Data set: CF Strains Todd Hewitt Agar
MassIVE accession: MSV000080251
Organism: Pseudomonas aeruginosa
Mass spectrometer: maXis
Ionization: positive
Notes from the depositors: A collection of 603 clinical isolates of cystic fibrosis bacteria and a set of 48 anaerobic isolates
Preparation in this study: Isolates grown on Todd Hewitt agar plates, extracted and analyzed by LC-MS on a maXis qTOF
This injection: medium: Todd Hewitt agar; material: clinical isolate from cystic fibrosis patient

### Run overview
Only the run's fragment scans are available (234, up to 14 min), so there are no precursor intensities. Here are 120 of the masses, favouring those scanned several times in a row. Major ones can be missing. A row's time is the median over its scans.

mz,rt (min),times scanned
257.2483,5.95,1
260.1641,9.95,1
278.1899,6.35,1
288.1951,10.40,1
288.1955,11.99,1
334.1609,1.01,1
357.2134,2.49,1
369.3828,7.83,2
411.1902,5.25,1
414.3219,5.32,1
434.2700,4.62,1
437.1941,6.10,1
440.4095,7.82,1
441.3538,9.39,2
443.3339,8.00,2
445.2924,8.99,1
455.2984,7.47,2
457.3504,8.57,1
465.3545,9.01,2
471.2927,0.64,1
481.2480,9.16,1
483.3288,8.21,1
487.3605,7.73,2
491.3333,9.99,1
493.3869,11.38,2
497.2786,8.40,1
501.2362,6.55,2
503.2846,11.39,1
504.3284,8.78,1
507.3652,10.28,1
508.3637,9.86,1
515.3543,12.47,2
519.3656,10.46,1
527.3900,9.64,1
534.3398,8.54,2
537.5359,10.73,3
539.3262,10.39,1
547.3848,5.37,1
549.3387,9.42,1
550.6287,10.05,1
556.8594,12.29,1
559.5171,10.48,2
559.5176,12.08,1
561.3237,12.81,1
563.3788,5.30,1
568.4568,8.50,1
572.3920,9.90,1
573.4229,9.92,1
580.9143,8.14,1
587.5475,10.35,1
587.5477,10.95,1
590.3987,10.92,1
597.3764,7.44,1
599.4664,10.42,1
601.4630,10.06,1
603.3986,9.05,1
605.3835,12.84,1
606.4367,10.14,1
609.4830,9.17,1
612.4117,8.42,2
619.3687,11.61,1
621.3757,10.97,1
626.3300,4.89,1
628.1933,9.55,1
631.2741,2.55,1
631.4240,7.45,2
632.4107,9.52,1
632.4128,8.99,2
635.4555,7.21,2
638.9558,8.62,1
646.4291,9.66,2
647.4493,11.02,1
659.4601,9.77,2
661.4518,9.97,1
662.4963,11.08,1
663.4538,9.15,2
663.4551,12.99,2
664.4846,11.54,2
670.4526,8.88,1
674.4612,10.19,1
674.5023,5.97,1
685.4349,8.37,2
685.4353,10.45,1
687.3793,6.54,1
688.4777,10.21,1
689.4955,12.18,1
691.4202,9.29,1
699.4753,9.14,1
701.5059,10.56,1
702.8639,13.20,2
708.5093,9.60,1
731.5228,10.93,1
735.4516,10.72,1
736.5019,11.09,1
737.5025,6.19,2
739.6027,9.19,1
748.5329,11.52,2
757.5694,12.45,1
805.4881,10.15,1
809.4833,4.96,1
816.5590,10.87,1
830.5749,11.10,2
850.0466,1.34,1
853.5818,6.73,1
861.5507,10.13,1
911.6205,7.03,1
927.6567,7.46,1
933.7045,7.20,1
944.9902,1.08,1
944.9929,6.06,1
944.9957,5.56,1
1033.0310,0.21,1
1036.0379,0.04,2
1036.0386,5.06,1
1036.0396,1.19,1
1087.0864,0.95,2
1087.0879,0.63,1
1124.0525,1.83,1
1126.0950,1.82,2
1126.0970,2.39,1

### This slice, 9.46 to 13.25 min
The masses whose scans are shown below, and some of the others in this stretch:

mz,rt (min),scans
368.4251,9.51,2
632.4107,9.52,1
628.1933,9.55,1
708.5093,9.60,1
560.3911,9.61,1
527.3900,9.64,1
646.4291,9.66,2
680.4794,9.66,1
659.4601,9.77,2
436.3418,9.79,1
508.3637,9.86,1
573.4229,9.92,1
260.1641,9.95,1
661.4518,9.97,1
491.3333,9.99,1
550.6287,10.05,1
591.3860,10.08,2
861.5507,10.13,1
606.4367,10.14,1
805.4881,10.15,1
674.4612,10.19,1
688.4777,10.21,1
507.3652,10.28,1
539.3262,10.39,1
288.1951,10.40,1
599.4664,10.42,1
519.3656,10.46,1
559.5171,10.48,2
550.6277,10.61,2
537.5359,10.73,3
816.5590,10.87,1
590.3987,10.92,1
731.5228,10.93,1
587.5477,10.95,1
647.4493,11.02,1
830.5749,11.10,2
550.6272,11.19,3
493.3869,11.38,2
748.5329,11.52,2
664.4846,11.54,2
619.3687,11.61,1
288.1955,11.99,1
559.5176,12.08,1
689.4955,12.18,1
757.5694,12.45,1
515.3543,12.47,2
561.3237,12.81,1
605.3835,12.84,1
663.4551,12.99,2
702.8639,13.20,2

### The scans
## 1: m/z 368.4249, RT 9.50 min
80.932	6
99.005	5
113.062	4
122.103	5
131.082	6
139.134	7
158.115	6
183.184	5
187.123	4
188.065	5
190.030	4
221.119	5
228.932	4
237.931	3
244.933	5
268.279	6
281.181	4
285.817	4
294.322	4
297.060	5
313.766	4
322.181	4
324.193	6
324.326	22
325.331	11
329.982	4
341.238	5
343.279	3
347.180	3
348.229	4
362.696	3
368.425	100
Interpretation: Best ion formula, uncertain: C25H54N+.

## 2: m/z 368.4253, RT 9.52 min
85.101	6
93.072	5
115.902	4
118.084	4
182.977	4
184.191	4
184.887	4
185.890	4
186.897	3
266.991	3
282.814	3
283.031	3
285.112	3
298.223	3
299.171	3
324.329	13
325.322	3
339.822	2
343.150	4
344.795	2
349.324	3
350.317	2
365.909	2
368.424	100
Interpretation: Best ion formula, uncertain: C25H54N+. This scan alone may not settle the call.

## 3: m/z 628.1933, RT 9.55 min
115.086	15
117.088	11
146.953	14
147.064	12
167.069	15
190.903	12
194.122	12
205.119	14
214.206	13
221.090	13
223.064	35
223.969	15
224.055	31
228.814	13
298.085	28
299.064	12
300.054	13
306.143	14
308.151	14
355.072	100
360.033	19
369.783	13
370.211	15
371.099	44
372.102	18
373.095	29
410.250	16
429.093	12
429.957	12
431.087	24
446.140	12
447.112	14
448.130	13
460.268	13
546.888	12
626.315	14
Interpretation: Mass differences fit C6H12O6 to 448.130. Low-mass fragments fit 115.086 C5H11N2O+. No confident formula. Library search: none.

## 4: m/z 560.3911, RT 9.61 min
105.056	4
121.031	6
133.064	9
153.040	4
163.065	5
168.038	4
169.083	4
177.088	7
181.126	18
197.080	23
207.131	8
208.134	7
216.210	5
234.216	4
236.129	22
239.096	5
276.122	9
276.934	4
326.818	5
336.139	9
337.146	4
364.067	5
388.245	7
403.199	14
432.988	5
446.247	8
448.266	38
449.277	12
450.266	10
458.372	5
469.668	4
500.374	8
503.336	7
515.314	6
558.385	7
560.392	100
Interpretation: Best ion formula, uncertain: C31H55NNaO6+. This scan alone may not settle the call.

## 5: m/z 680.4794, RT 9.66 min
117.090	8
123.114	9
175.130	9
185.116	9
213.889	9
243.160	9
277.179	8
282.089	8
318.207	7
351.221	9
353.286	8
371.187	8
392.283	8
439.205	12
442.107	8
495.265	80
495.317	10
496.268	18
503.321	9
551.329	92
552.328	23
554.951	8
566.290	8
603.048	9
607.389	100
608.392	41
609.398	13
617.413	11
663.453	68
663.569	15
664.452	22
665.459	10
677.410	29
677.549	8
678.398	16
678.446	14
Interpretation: Mass differences fit NH3 to 663.453. Best ion formula, uncertain: C42H67NO4P+. Class: Organic phosphoric acids and derivatives.

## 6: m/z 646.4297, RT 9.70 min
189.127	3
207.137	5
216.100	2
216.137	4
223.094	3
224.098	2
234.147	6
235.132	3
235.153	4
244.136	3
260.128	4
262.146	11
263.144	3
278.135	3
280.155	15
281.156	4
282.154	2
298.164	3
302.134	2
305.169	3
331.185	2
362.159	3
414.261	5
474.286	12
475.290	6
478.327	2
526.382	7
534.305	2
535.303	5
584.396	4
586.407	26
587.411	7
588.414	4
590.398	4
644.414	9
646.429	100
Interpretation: Mass differences fit C2H4O2 to 586.407. Fragment formulas: 280.155 C15H22NO4+, 207.137 C13H19O2+. Best ion formula, uncertain: C35H61NNaO8+.

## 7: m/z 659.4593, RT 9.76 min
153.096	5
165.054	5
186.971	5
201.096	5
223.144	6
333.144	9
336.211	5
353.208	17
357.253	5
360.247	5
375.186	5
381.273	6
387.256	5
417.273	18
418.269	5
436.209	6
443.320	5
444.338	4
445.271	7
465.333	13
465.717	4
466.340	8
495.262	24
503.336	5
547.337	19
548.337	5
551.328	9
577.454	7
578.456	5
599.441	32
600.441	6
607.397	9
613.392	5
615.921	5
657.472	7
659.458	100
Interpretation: C36H64N2NaO7+; most likely C36H64N2O7 as [M+Na]+. No structure assigned. This scan alone may not settle the call.

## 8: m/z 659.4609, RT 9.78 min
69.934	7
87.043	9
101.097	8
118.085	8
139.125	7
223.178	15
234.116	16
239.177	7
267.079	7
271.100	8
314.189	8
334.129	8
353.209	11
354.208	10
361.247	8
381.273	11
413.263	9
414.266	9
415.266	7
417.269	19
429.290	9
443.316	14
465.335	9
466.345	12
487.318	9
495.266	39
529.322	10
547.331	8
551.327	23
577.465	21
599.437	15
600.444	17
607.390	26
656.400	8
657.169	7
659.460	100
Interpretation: Mass differences fit C2H4O2 to 599.437. C36H64N2NaO7+; most likely C36H64N2O7 as [M+Na]+. No structure assigned. This scan alone may not settle the call.

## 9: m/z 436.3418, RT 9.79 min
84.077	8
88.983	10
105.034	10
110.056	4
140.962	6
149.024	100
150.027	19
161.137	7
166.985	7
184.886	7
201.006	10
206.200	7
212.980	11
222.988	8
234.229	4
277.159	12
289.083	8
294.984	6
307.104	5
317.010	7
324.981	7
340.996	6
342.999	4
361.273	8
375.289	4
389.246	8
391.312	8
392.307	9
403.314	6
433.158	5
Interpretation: Assigned product ions: 375.289 C24H39O3+, 361.273 C23H37O3+, 149.024 C8H5O3+, 105.034 C7H5O+. Best ion formula, uncertain: C26H46NO4+.

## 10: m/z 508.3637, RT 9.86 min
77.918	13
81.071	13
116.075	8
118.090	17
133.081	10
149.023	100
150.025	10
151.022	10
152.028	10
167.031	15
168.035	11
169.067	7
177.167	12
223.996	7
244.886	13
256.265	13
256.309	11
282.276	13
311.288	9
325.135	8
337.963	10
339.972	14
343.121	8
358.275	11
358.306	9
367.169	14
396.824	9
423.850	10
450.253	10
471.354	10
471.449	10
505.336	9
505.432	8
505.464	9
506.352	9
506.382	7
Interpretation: Fragment formulas: 358.275 C23H36NO2+, 256.265 C16H34NO+, 149.023 C8H5O3+. Best ion formula, uncertain: C29H50NO6+.

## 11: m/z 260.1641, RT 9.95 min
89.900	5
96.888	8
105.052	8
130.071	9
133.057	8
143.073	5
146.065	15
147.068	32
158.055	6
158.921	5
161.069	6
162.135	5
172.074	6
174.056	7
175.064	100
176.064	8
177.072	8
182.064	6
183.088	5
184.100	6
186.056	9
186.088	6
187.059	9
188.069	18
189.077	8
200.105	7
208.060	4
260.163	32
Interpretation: Ion formula C16H22NO2+; adduct and structure open. This scan alone may not settle the call.

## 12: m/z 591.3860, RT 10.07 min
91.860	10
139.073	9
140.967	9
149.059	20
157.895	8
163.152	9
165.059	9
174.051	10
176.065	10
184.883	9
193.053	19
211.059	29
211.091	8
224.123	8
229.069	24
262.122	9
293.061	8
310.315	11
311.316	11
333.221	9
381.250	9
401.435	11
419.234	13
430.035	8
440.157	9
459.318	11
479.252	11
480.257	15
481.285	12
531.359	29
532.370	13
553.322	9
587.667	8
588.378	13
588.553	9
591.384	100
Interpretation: Fragment formulas: 211.059 C10H11O5+, 149.059 C9H9O2+, 139.073 C6H12NaO2+. Best ion formula, uncertain: C32H56NaO8+.

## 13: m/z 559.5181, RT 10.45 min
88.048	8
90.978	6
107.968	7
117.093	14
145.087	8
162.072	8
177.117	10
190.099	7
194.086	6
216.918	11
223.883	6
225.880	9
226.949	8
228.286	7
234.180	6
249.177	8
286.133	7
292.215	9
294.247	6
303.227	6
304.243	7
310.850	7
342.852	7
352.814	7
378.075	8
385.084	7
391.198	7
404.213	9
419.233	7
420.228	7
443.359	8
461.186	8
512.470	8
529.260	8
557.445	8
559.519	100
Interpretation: Best ion formula, uncertain: C34H68N2NaO2+. This ion alone may not settle the call.

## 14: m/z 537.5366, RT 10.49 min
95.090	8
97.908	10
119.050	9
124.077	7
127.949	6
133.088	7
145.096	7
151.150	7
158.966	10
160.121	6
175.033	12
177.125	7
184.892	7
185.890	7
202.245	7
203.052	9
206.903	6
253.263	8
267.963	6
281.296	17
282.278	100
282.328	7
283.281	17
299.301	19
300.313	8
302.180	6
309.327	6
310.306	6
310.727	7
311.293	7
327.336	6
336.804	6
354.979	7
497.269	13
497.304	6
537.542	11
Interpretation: Best ion formula, uncertain: C34H69N2O2+.
Chance of each structure for C34H68N2O2 [M+H]+: N-[2-(hexadecanoylamino)ethyl]hexadecanamide, CCCCCCCCCCCCCCCC(=O)NCCNC(=O)CCCCCCCCCCCCCCC (0.29); something else (0.71)

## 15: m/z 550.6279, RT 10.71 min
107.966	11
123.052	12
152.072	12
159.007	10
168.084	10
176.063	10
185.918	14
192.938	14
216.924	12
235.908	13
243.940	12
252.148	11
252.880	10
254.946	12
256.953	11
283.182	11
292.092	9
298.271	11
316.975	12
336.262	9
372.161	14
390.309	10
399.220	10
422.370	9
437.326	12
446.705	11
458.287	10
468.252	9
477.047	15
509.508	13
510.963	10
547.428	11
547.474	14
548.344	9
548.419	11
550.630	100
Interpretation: Best ion formula, uncertain: C38H80N+. Some main peaks are unassigned, so the spectrum may be mixed.

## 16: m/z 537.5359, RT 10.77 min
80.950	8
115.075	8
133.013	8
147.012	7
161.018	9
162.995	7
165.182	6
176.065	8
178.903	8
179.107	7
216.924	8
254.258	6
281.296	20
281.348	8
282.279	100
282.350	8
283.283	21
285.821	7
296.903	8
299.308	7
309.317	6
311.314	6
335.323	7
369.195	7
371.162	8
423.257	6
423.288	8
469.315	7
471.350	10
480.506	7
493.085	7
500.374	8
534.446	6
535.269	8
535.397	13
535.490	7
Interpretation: Peaks explained: 282.279 C18H36NO+, 281.296 C18H37N2+, 115.075 C6H11O2+. Best ion formula, uncertain: C34H69N2O2+.
Chance of each structure for C34H68N2O2 [M+H]+: N-[2-(hexadecanoylamino)ethyl]hexadecanamide, CCCCCCCCCCCCCCCC(=O)NCCNC(=O)CCCCCCCCCCCCCCC (0.20); 2-hexyl-N-[2-(2-hexyldecanoylamino)ethyl]decanamide, CCCCCCCCC(CCCCCC)C(=O)NCCNC(=O)C(CCCCCC)CCCCCCCC (0.05); something else (0.75)

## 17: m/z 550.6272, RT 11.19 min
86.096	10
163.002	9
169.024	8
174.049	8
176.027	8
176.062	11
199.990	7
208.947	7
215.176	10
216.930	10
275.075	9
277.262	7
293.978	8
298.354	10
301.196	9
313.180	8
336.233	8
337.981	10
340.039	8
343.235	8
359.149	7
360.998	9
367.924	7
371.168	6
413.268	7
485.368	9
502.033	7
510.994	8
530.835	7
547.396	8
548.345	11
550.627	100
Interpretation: Best ion formula, uncertain: C38H80N+.

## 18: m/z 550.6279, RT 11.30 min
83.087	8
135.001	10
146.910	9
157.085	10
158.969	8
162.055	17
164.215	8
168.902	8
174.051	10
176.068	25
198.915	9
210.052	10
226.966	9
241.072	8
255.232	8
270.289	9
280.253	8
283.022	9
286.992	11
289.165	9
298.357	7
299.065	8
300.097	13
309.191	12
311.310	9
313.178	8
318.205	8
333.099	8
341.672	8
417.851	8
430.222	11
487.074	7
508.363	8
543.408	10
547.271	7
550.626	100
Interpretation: Best ion formula, uncertain: C38H80N+. Some main peaks are unassigned, so the spectrum may be mixed.

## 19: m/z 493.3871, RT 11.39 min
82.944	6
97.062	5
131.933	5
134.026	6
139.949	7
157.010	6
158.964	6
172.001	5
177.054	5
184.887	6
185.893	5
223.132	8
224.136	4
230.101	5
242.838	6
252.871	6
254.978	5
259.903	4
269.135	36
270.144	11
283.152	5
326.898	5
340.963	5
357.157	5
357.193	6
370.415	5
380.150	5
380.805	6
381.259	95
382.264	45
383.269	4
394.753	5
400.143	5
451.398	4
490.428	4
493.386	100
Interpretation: C28H54NaO5+; most likely C28H54O5 as [M+Na]+. No structure assigned. This scan alone may not settle the call.
Chance of each structure for C28H54O5 [M+Na]+: 2-ethylhexyl 6-[6-(2-ethylhexoxy)-6-oxohexoxy]hexanoate, CCCCC(CC)COC(=O)CCCCCOCCCCCC(=O)OCC(CC)CCCC (0.17); something else (0.83)

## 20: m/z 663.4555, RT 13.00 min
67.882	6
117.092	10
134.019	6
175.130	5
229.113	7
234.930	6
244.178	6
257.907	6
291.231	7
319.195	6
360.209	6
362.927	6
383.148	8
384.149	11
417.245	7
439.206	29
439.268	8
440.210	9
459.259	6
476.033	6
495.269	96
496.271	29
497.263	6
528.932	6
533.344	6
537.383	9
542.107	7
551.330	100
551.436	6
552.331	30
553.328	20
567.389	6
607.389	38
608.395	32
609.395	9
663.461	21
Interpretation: Mass differences fit C4H8 to 607.389. Fragments: 607.389 C38H56O4P+, 567.389 C36H56O3P+, 551.330 C34H48O4P+. Tentatively Tris(2,4-di-tert-butylphenyl)phosphate, CC(C)(C)c1ccc(OP(=O)(Oc2ccc(C(C)(C)C)cc2C(C)(C)C)Oc2ccc(C(C)(C)C)cc2C(C)(C)C)c(C(C)(C)C)c1 (C42H63O4P, [M+H]+).

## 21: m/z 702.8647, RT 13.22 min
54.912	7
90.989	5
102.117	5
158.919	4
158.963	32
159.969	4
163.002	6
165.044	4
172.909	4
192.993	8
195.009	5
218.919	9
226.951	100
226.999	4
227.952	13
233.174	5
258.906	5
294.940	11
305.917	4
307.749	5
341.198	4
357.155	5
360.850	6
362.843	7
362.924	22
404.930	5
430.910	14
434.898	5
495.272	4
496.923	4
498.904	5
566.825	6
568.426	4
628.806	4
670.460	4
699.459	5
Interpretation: Reads as salt cluster ion. This scan alone may not settle the call.

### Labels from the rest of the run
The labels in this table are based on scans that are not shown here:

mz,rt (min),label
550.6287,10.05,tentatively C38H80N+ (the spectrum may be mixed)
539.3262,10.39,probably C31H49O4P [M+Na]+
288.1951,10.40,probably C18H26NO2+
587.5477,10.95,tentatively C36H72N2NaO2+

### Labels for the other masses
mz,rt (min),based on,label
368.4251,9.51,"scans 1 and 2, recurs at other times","tentatively C25H54N+ (perhaps background, or a peak's tail)"
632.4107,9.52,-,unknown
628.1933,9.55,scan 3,unknown
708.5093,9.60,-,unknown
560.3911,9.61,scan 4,tentatively C31H55NNaO6+
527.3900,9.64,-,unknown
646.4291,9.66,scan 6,tentatively C35H61NNaO8+
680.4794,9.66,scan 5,tentatively C42H67NO4P+
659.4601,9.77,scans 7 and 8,probably C36H64N2O7 [M+Na]+
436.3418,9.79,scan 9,tentatively C26H46NO4+
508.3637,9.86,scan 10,tentatively C29H50NO6+
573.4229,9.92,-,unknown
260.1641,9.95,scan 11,probably C16H22NO2+
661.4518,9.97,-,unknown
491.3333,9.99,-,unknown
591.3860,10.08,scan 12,tentatively C32H56NaO8+
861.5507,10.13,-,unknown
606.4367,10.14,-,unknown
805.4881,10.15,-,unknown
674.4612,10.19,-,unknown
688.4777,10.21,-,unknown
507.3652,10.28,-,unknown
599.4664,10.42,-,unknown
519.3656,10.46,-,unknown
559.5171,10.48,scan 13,tentatively C34H68N2NaO2+
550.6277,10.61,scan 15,tentatively C38H80N+ (the spectrum may be mixed)
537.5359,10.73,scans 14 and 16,tentatively C34H69N2O2+
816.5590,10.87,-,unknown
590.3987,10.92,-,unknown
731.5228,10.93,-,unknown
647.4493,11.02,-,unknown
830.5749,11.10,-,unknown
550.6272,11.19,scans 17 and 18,tentatively C38H80N+
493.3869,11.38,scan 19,probably C28H54O5 [M+Na]+
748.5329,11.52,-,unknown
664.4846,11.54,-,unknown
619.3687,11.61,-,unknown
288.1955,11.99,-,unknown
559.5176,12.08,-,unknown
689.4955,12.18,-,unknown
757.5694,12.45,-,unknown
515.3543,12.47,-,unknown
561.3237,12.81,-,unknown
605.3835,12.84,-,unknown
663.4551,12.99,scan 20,"tentatively Tris(2,4-di-tert-butylphenyl)phosphate, C42H63O4P [M+H]+, usually a lab contaminant"
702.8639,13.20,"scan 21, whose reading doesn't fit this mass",unknown